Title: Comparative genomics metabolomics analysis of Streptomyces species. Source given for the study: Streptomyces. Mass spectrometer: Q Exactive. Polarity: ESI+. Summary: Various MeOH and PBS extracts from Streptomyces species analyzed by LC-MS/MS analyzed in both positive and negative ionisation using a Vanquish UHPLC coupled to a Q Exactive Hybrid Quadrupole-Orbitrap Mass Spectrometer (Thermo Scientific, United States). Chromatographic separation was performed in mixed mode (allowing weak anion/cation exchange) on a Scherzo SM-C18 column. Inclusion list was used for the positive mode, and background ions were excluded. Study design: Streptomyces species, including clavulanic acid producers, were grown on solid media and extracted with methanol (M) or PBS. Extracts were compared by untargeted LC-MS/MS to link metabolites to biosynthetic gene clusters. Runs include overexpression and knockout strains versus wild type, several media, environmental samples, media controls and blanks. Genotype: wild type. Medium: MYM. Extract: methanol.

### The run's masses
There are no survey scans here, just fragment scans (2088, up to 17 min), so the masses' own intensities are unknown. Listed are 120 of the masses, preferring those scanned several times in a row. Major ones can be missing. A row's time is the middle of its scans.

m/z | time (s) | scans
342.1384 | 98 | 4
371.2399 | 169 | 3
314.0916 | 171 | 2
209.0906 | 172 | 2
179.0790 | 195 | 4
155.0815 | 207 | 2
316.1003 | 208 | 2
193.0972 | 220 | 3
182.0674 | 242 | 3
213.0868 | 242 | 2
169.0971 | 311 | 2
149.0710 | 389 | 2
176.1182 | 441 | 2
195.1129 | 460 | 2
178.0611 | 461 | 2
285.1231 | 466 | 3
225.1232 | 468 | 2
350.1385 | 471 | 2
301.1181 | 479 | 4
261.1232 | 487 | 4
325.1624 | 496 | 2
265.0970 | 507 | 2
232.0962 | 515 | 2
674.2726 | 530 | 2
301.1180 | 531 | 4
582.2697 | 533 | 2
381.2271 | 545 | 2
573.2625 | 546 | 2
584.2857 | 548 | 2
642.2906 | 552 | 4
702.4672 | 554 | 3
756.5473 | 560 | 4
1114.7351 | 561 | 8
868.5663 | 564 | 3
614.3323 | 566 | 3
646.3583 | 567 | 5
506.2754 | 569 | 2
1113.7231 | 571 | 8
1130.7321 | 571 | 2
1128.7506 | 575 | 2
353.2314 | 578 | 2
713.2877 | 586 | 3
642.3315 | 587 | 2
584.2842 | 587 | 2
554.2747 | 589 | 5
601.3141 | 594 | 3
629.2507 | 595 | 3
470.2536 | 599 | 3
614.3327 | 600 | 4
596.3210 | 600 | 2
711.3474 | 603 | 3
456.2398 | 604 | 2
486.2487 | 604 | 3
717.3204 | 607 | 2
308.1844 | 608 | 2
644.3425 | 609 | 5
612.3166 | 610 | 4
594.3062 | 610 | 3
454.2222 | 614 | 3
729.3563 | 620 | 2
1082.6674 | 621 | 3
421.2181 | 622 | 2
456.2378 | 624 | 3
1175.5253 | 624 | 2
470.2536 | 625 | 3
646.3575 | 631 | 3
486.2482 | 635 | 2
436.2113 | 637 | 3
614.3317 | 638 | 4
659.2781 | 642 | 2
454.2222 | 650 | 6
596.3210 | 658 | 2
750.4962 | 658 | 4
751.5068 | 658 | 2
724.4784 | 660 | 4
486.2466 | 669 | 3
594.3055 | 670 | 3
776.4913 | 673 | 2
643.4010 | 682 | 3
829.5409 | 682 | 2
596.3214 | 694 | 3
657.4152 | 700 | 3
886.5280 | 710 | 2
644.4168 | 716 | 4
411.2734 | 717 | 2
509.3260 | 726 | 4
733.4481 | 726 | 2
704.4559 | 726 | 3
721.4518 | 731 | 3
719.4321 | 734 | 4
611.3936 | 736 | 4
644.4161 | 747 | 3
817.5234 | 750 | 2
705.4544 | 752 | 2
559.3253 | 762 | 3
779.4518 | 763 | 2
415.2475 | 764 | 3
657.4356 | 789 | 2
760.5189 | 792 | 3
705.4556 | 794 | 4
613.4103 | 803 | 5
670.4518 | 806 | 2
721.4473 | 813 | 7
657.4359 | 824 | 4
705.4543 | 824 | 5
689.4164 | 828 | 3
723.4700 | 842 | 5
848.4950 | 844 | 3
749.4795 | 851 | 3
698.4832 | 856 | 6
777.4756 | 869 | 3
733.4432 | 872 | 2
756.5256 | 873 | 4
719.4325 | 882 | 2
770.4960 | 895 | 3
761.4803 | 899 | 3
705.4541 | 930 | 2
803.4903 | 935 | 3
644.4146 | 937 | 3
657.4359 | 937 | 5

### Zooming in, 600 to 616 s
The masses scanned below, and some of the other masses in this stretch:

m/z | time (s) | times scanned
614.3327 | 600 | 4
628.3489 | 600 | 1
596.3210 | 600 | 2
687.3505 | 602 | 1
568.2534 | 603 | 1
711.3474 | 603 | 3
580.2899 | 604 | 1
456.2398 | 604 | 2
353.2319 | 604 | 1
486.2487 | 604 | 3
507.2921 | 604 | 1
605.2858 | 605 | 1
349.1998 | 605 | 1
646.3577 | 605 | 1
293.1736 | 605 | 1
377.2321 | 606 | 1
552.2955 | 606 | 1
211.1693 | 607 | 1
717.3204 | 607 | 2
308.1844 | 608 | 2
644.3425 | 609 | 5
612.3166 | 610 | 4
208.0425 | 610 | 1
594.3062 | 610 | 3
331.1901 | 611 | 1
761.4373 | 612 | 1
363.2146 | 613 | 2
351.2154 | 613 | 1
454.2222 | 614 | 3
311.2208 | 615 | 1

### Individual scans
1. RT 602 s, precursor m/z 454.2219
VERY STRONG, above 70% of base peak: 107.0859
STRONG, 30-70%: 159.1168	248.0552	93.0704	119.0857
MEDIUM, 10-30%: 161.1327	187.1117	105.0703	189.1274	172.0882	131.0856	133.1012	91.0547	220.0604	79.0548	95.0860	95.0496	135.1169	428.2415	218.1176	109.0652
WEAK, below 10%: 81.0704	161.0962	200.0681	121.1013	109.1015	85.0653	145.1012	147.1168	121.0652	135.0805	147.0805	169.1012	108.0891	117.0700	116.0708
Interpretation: Tentative composition C26H32NO6+. Another ion of the same compound would help confirm this.
Peak assignments: 248.0552 = C12H10NO5+ | 220.0604 = C11H10NO4+ | 218.1176 = C13H16NO2+ | 189.1274 = C13H17O+ | 187.1117 = C13H15O+ | 172.0882 = C12H12O+• | 169.1012 = C13H13+ | 161.1327 = C12H17+ | 161.0962 = C11H13O+ | 159.1168 = C12H15+ | 147.1168 = C11H15+ | 147.0805 = C10H11O+ | 145.1012 = C11H13+ | 135.1169 = C10H15+ | 135.0805 = C9H11O+ | 133.1012 = C10H13+ | 131.0856 = C10H11+ | 121.1013 = C9H13+ | 121.0652 = C8H9O+ | 119.0857 = C9H11+ | 117.0700 = C9H9+ | 116.0708 = C5H10NO2+ | 109.1015 = C8H13+ | 109.0652 = C7H9O+ | 107.0859 = C8H11+ | 105.0703 = C8H9+ | 95.0860 = C7H11+ | 95.0496 = C6H7O+ | 93.0704 = C7H9+ | 91.0547 = C7H7+ | 85.0653 = C5H9O+ | 81.0704 = C6H9+ | 79.0548 = C6H7+

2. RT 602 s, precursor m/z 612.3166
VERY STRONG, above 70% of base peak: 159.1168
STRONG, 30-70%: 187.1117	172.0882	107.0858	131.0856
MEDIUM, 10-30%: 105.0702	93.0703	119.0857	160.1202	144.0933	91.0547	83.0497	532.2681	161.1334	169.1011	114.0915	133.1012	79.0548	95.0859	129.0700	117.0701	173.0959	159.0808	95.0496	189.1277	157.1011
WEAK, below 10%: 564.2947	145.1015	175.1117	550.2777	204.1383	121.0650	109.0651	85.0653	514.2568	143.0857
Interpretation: Tentative composition C34H46NO9+.
Peak assignments: 532.2681 = C29H40O9+• | 204.1383 = C13H18NO+ | 189.1277 = C13H17O+ | 187.1117 = C13H15O+ | 175.1117 = C12H15O+ | 173.0959 = C12H13O+ | 172.0882 = C12H12O+• | 169.1011 = C13H13+ | 161.1334 = C12H17+ | 159.1168 = C12H15+ | 159.0808 = C11H11O+ | 157.1011 = C12H13+ | 145.1015 = C11H13+ | 144.0933 = C11H12+• | 143.0857 = C11H11+ | 133.1012 = C10H13+ | 131.0856 = C10H11+ | 129.0700 = C10H9+ | 121.0650 = C8H9O+ | 119.0857 = C9H11+ | 117.0701 = C9H9+ | 114.0915 = C6H12NO+ | 109.0651 = C7H9O+ | 107.0858 = C8H11+ | 105.0702 = C8H9+ | 95.0859 = C7H11+ | 95.0496 = C6H7O+ | 93.0703 = C7H9+ | 91.0547 = C7H7+ | 85.0653 = C5H9O+ | 83.0497 = C5H7O+ | 79.0548 = C6H7+

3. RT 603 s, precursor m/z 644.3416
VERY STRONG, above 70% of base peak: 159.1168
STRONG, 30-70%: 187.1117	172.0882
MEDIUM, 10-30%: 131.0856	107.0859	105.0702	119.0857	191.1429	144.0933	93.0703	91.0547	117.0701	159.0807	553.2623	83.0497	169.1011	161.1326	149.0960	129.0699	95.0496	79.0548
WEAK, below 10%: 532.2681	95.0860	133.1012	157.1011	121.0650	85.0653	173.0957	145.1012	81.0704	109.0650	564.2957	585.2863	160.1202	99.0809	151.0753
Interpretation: Formula candidates: C35H50NO10+, score 0.15. By mass alone: 169.1011 C13H13+, 161.1326 C12H17+, 159.1168 C12H15+, 157.1011 C12H13+, 149.0960 C10H13O+, 145.1012 C11H13+, 133.1012 C10H13+, 131.0856 C10H11+, 129.0699 C10H9+, 121.0650 C8H9O+, 119.0857 C9H11+, 117.0701 C9H9+, 109.0650 C7H9O+, 107.0859 C8H11+, 105.0702 C8H9+, 99.0809 C6H11O+, 95.0860 C7H11+, 95.0496 C6H7O+, 93.0703 C7H9+, 91.0547 C7H7+, 85.0653 C5H9O+, 83.0497 C5H7O+, 81.0704 C6H9+, 79.0548 C6H7+.

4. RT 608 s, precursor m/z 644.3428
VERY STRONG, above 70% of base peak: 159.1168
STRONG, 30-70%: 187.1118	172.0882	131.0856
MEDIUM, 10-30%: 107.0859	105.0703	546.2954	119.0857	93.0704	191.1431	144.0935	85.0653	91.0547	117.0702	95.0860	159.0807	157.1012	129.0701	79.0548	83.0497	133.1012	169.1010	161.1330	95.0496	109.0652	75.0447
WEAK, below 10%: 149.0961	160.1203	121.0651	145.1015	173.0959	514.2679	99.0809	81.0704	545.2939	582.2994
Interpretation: Formula candidates: C35H50NO10+, score 0.71. Assuming C35H50NO10+: assigned product ions: 191.1431 C13H19O+, 187.1118 C13H15O+, 173.0959 C12H13O+, 169.1010 C13H13+, 161.1330 C12H17+, 159.1168 C12H15+, 159.0807 C11H11O+, 157.1012 C12H13+, 149.0961 C10H13O+, 145.1015 C11H13+, 133.1012 C10H13+, 131.0856 C10H11+, 129.0701 C10H9+, 121.0651 C8H9O+, 119.0857 C9H11+, 117.0702 C9H9+, 109.0652 C7H9O+, 107.0859 C8H11+, 105.0703 C8H9+, 99.0809 C6H11O+, 95.0860 C7H11+, 95.0496 C6H7O+, 93.0704 C7H9+, 91.0547 C7H7+, 85.0653 C5H9O+, 83.0497 C5H7O+, 81.0704 C6H9+, 79.0548 C6H7+, 75.0447 C3H7O2+.

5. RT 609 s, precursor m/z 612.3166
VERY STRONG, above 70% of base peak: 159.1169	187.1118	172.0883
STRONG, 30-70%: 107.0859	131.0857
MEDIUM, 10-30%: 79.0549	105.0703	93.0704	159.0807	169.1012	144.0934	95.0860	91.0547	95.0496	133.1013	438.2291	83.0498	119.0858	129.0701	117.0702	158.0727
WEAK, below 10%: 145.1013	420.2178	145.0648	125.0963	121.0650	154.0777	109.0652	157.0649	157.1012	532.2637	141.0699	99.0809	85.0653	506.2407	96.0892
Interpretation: Tentative composition C34H46NO9+.
Peak assignments: 506.2407 = C26H36NO9+ | 438.2291 = C26H32NO5+ | 420.2178 = C26H30NO4+ | 187.1118 = C13H15O+ | 172.0883 = C12H12O+• | 169.1012 = C13H13+ | 159.1169 = C12H15+ | 159.0807 = C11H11O+ | 158.0727 = C11H10O+• | 157.1012 = C12H13+ | 157.0649 = C11H9O+ | 145.1013 = C11H13+ | 145.0648 = C10H9O+ | 144.0934 = C11H12+• | 141.0699 = C11H9+ | 133.1013 = C10H13+ | 131.0857 = C10H11+ | 129.0701 = C10H9+ | 125.0963 = C8H13O+ | 121.0650 = C8H9O+ | 119.0858 = C9H11+ | 117.0702 = C9H9+ | 109.0652 = C7H9O+ | 107.0859 = C8H11+ | 105.0703 = C8H9+ | 99.0809 = C6H11O+ | 95.0860 = C7H11+ | 95.0496 = C6H7O+ | 93.0704 = C7H9+ | 91.0547 = C7H7+ | 85.0653 = C5H9O+ | 83.0498 = C5H7O+ | 79.0549 = C6H7+

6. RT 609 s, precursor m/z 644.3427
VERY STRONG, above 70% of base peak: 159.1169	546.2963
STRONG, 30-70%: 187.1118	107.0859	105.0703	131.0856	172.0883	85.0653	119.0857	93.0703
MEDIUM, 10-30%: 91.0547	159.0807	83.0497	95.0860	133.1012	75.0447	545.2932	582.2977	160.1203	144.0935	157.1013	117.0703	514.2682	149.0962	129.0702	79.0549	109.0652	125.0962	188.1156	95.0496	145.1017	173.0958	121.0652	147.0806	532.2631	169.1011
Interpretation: By mass alone: 169.1011 C13H13+, 159.1169 C12H15+, 157.1013 C12H13+, 149.0962 C10H13O+, 145.1017 C11H13+, 133.1012 C10H13+, 131.0856 C10H11+, 129.0702 C10H9+, 125.0962 C8H13O+, 121.0652 C8H9O+, 119.0857 C9H11+, 117.0703 C9H9+, 109.0652 C7H9O+, 107.0859 C8H11+, 105.0703 C8H9+, 95.0860 C7H11+, 95.0496 C6H7O+, 93.0703 C7H9+, 91.0547 C7H7+, 85.0653 C5H9O+, 83.0497 C5H7O+, 79.0549 C6H7+, 75.0447 C3H7O2+.

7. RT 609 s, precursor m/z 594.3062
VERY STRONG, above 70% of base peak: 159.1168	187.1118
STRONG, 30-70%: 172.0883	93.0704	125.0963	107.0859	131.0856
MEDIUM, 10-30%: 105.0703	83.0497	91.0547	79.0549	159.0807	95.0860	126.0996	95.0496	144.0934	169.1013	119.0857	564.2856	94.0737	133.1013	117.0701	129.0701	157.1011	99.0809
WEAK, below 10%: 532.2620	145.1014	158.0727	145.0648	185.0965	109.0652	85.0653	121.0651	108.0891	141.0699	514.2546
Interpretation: Formula candidates: C34H44NO8+, score 0.67. Assuming C34H44NO8+: assigned ions: 187.1118 C13H15O+, 185.0965 C13H13O+, 169.1013 C13H13+, 159.1168 C12H15+, 159.0807 C11H11O+, 157.1011 C12H13+, 145.1014 C11H13+, 145.0648 C10H9O+, 141.0699 C11H9+, 133.1013 C10H13+, 131.0856 C10H11+, 129.0701 C10H9+, 125.0963 C8H13O+, 121.0651 C8H9O+, 119.0857 C9H11+, 117.0701 C9H9+, 109.0652 C7H9O+, 107.0859 C8H11+, 105.0703 C8H9+, 99.0809 C6H11O+, 95.0860 C7H11+, 95.0496 C6H7O+, 93.0704 C7H9+, 91.0547 C7H7+, 85.0653 C5H9O+, 83.0497 C5H7O+, 79.0549 C6H7+.

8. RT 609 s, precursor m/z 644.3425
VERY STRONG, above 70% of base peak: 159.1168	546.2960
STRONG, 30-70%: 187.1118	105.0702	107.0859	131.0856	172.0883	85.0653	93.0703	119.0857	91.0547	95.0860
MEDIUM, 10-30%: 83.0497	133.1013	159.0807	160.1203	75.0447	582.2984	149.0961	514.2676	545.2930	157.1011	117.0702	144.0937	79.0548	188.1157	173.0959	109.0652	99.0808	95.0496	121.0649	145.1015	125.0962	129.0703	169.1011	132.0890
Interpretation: By mass alone: 169.1011 C13H13+, 159.1168 C12H15+, 157.1011 C12H13+, 149.0961 C10H13O+, 145.1015 C11H13+, 133.1013 C10H13+, 131.0856 C10H11+, 129.0703 C10H9+, 125.0962 C8H13O+, 121.0649 C8H9O+, 119.0857 C9H11+, 117.0702 C9H9+, 109.0652 C7H9O+, 107.0859 C8H11+, 105.0702 C8H9+, 99.0808 C6H11O+, 95.0860 C7H11+, 95.0496 C6H7O+, 93.0703 C7H9+, 91.0547 C7H7+, 85.0653 C5H9O+, 83.0497 C5H7O+, 79.0548 C6H7+, 75.0447 C3H7O2+.

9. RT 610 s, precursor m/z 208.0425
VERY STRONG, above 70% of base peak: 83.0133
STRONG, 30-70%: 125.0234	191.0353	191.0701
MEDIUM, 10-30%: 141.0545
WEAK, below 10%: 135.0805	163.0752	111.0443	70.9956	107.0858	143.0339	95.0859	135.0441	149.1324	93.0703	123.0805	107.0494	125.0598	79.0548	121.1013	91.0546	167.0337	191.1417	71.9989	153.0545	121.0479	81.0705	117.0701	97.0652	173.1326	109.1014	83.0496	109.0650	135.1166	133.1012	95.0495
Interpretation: Tentative composition C10H10NO2S+. A better scan would help confirm this. Some main peaks are unassigned, so the spectrum may be mixed.

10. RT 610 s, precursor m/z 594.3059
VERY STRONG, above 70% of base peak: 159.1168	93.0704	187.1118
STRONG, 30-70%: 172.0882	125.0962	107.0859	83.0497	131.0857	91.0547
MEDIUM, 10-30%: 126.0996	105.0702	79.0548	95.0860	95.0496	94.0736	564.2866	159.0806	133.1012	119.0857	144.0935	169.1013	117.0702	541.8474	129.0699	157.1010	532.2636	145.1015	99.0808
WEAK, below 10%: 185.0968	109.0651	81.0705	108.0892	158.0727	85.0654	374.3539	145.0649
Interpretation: Formula candidates: C34H44NO8+, score 0.64. Top candidate: [M+H]+ of C34H43NO8. Assuming C34H44NO8+: fragments: 187.1118 C13H15O+, 185.0968 C13H13O+, 169.1013 C13H13+, 159.1168 C12H15+, 159.0806 C11H11O+, 157.1010 C12H13+, 145.1015 C11H13+, 145.0649 C10H9O+, 133.1012 C10H13+, 131.0857 C10H11+, 129.0699 C10H9+, 125.0962 C8H13O+, 119.0857 C9H11+, 117.0702 C9H9+, 109.0651 C7H9O+, 107.0859 C8H11+, 105.0702 C8H9+, 99.0808 C6H11O+, 95.0860 C7H11+, 95.0496 C6H7O+, 93.0704 C7H9+, 91.0547 C7H7+, 85.0654 C5H9O+, 83.0497 C5H7O+, 81.0705 C6H9+, 79.0548 C6H7+.

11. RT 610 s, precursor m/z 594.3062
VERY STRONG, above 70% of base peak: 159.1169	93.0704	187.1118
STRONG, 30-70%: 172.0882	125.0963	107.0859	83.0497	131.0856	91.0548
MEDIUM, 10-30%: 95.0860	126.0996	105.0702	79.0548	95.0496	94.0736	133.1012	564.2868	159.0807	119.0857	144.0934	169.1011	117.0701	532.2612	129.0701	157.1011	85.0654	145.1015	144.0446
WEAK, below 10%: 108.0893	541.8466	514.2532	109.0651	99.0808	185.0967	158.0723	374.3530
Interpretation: Formula candidates: C34H44NO8+, score 0.65. Top candidate: [M+H]+ of C34H43NO8. Assuming C34H44NO8+: peaks explained: 187.1118 C13H15O+, 185.0967 C13H13O+, 169.1011 C13H13+, 159.1169 C12H15+, 159.0807 C11H11O+, 157.1011 C12H13+, 145.1015 C11H13+, 144.0446 C9H6NO+, 133.1012 C10H13+, 131.0856 C10H11+, 129.0701 C10H9+, 125.0963 C8H13O+, 119.0857 C9H11+, 117.0701 C9H9+, 109.0651 C7H9O+, 107.0859 C8H11+, 105.0702 C8H9+, 99.0808 C6H11O+, 95.0860 C7H11+, 95.0496 C6H7O+, 93.0704 C7H9+, 91.0548 C7H7+, 85.0654 C5H9O+, 83.0497 C5H7O+, 79.0548 C6H7+.

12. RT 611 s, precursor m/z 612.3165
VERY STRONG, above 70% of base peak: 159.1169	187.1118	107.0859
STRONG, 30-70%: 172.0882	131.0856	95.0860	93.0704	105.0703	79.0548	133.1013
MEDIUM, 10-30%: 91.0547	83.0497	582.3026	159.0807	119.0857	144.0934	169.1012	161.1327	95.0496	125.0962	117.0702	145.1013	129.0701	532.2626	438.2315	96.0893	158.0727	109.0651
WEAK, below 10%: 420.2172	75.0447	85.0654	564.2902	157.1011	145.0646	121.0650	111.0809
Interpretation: Tentative composition C34H46NO9+.
Peak assignments: 420.2172 = C26H30NO4+ | 187.1118 = C13H15O+ | 172.0882 = C12H12O+• | 169.1012 = C13H13+ | 161.1327 = C12H17+ | 159.1169 = C12H15+ | 159.0807 = C11H11O+ | 158.0727 = C11H10O+• | 157.1011 = C12H13+ | 145.1013 = C11H13+ | 145.0646 = C10H9O+ | 144.0934 = C11H12+• | 133.1013 = C10H13+ | 131.0856 = C10H11+ | 129.0701 = C10H9+ | 125.0962 = C8H13O+ | 121.0650 = C8H9O+ | 119.0857 = C9H11+ | 117.0702 = C9H9+ | 111.0809 = C7H11O+ | 109.0651 = C7H9O+ | 107.0859 = C8H11+ | 105.0703 = C8H9+ | 95.0860 = C7H11+ | 95.0496 = C6H7O+ | 93.0704 = C7H9+ | 91.0547 = C7H7+ | 85.0654 = C5H9O+ | 83.0497 = C5H7O+ | 79.0548 = C6H7+ | 75.0447 = C3H7O2+

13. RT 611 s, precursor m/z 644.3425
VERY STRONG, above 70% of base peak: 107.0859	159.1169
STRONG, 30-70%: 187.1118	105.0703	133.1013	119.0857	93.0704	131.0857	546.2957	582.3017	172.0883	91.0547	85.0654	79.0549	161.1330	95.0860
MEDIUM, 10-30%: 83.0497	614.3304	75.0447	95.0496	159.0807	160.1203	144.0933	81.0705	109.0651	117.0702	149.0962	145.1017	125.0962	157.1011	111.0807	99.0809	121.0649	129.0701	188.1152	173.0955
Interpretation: By mass alone: 161.1330 C12H17+, 159.1169 C12H15+, 157.1011 C12H13+, 149.0962 C10H13O+, 145.1017 C11H13+, 133.1013 C10H13+, 131.0857 C10H11+, 129.0701 C10H9+, 125.0962 C8H13O+, 121.0649 C8H9O+, 119.0857 C9H11+, 117.0702 C9H9+, 111.0807 C7H11O+, 109.0651 C7H9O+, 107.0859 C8H11+, 105.0703 C8H9+, 99.0809 C6H11O+, 95.0860 C7H11+, 95.0496 C6H7O+, 93.0704 C7H9+, 91.0547 C7H7+, 85.0654 C5H9O+, 83.0497 C5H7O+, 81.0705 C6H9+, 79.0549 C6H7+, 75.0447 C3H7O2+.

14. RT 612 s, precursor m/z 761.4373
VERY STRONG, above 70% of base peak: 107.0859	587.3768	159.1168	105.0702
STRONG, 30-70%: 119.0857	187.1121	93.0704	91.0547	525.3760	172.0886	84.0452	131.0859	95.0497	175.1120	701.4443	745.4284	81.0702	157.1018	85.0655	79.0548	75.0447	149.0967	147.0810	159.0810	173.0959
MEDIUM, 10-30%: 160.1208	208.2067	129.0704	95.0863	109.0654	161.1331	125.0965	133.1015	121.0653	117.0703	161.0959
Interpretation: By mass alone: 161.1331 C12H17+, 159.1168 C12H15+, 157.1018 C12H13+, 149.0967 C10H13O+, 133.1015 C10H13+, 131.0859 C10H11+, 129.0704 C10H9+, 125.0965 C8H13O+, 121.0653 C8H9O+, 119.0857 C9H11+, 117.0703 C9H9+, 109.0654 C7H9O+, 107.0859 C8H11+, 105.0702 C8H9+, 95.0863 C7H11+, 95.0497 C6H7O+, 93.0704 C7H9+, 91.0547 C7H7+, 85.0655 C5H9O+, 81.0702 C6H9+, 79.0548 C6H7+, 75.0447 C3H7O2+.

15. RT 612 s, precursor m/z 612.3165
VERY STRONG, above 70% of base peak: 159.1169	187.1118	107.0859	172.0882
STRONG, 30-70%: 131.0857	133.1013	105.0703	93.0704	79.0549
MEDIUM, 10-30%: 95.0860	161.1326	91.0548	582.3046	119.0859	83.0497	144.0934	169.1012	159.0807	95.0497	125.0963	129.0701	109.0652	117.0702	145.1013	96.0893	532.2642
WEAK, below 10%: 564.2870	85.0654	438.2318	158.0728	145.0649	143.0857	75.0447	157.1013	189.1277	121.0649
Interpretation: Tentative composition C34H46NO9+.
Peak assignments: 189.1277 = C13H17O+ | 187.1118 = C13H15O+ | 172.0882 = C12H12O+• | 169.1012 = C13H13+ | 161.1326 = C12H17+ | 159.1169 = C12H15+ | 159.0807 = C11H11O+ | 157.1013 = C12H13+ | 145.1013 = C11H13+ | 145.0649 = C10H9O+ | 144.0934 = C11H12+• | 143.0857 = C11H11+ | 133.1013 = C10H13+ | 131.0857 = C10H11+ | 129.0701 = C10H9+ | 125.0963 = C8H13O+ | 121.0649 = C8H9O+ | 119.0859 = C9H11+ | 117.0702 = C9H9+ | 109.0652 = C7H9O+ | 107.0859 = C8H11+ | 105.0703 = C8H9+ | 95.0860 = C7H11+ | 95.0497 = C6H7O+ | 93.0704 = C7H9+ | 91.0548 = C7H7+ | 85.0654 = C5H9O+ | 83.0497 = C5H7O+ | 79.0549 = C6H7+ | 75.0447 = C3H7O2+

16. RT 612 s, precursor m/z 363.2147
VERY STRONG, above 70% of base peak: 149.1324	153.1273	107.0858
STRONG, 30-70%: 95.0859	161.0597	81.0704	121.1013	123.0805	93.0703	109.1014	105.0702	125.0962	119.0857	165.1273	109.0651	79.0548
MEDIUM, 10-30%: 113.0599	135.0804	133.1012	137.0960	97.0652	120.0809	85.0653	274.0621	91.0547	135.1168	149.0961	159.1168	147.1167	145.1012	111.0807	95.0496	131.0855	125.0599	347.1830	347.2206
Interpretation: By mass alone: 165.1273 C11H17O+, 159.1168 C12H15+, 153.1273 C10H17O+, 149.1324 C11H17+, 149.0961 C10H13O+, 147.1167 C11H15+, 145.1012 C11H13+, 137.0960 C9H13O+, 135.1168 C10H15+, 135.0804 C9H11O+, 133.1012 C10H13+, 131.0855 C10H11+, 125.0962 C8H13O+, 125.0599 C7H9O2+, 123.0805 C8H11O+, 121.1013 C9H13+, 120.0809 C8H10N+, 119.0857 C9H11+, 113.0599 C6H9O2+, 111.0807 C7H11O+, 109.1014 C8H13+, 109.0651 C7H9O+, 107.0858 C8H11+, 105.0702 C8H9+, 97.0652 C6H9O+, 95.0859 C7H11+, 95.0496 C6H7O+, 93.0703 C7H9+, 91.0547 C7H7+, 85.0653 C5H9O+, 81.0704 C6H9+, 79.0548 C6H7+.

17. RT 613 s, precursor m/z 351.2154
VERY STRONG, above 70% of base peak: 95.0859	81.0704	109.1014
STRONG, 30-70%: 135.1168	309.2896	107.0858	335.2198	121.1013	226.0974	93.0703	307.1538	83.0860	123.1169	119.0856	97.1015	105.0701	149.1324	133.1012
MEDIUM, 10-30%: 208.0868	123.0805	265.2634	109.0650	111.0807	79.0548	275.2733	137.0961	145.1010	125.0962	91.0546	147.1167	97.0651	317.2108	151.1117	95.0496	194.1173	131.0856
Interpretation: Tentative composition C18H32NaO5+.
Peak assignments: 151.1117 = C10H15O+ | 149.1324 = C11H17+ | 147.1167 = C11H15+ | 145.1010 = C11H13+ | 137.0961 = C9H13O+ | 135.1168 = C10H15+ | 133.1012 = C10H13+ | 131.0856 = C10H11+ | 125.0962 = C8H13O+ | 123.1169 = C9H15+ | 123.0805 = C8H11O+ | 121.1013 = C9H13+ | 119.0856 = C9H11+ | 111.0807 = C7H11O+ | 109.1014 = C8H13+ | 109.0650 = C7H9O+ | 107.0858 = C8H11+ | 105.0701 = C8H9+ | 97.1015 = C7H13+ | 97.0651 = C6H9O+ | 95.0859 = C7H11+ | 95.0496 = C6H7O+ | 93.0703 = C7H9+ | 91.0546 = C7H7+ | 83.0860 = C6H11+ | 81.0704 = C6H9+ | 79.0548 = C6H7+

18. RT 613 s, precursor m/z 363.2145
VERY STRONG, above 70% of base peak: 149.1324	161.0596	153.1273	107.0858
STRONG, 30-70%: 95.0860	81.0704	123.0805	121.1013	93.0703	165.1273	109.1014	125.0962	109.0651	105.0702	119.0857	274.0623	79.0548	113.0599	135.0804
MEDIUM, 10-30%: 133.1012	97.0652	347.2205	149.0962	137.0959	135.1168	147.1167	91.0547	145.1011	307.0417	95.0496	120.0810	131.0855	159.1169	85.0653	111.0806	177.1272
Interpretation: Formula candidates: C19H32NaO5+, score 0.10. By mass alone: 165.1273 C11H17O+, 159.1169 C12H15+, 153.1273 C10H17O+, 149.1324 C11H17+, 149.0962 C10H13O+, 147.1167 C11H15+, 145.1011 C11H13+, 137.0959 C9H13O+, 135.1168 C10H15+, 135.0804 C9H11O+, 133.1012 C10H13+, 131.0855 C10H11+, 125.0962 C8H13O+, 123.0805 C8H11O+, 121.1013 C9H13+, 120.0810 C8H10N+, 119.0857 C9H11+, 113.0599 C6H9O2+, 111.0806 C7H11O+, 109.1014 C8H13+, 109.0651 C7H9O+, 107.0858 C8H11+, 105.0702 C8H9+, 97.0652 C6H9O+, 95.0860 C7H11+, 95.0496 C6H7O+, 93.0703 C7H9+, 91.0547 C7H7+, 85.0653 C5H9O+, 81.0704 C6H9+, 79.0548 C6H7+.

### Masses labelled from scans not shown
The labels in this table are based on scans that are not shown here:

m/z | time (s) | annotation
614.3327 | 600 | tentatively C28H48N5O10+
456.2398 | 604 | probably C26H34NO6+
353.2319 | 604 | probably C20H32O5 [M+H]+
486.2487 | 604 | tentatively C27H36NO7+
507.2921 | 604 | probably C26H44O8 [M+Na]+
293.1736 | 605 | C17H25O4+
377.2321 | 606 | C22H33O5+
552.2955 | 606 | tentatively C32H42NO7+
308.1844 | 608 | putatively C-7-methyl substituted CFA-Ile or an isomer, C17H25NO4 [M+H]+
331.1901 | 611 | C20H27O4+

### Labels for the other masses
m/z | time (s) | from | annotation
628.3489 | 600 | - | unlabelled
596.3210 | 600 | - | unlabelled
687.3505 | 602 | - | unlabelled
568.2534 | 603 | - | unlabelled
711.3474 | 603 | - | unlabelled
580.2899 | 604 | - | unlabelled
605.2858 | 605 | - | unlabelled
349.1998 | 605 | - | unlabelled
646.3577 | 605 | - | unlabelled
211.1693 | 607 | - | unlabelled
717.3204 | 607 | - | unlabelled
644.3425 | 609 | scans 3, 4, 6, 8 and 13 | unlabelled
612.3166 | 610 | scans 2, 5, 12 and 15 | tentatively C34H46NO9+
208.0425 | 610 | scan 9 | tentatively C10H10NO2S+ (the spectrum may be mixed)
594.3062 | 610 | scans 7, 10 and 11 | unlabelled
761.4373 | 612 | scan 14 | unlabelled
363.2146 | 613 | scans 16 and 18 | unlabelled
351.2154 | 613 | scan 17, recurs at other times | tentatively C18H32NaO5+ (perhaps background, or a peak's tail)
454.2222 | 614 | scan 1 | tentatively C26H32NO6+
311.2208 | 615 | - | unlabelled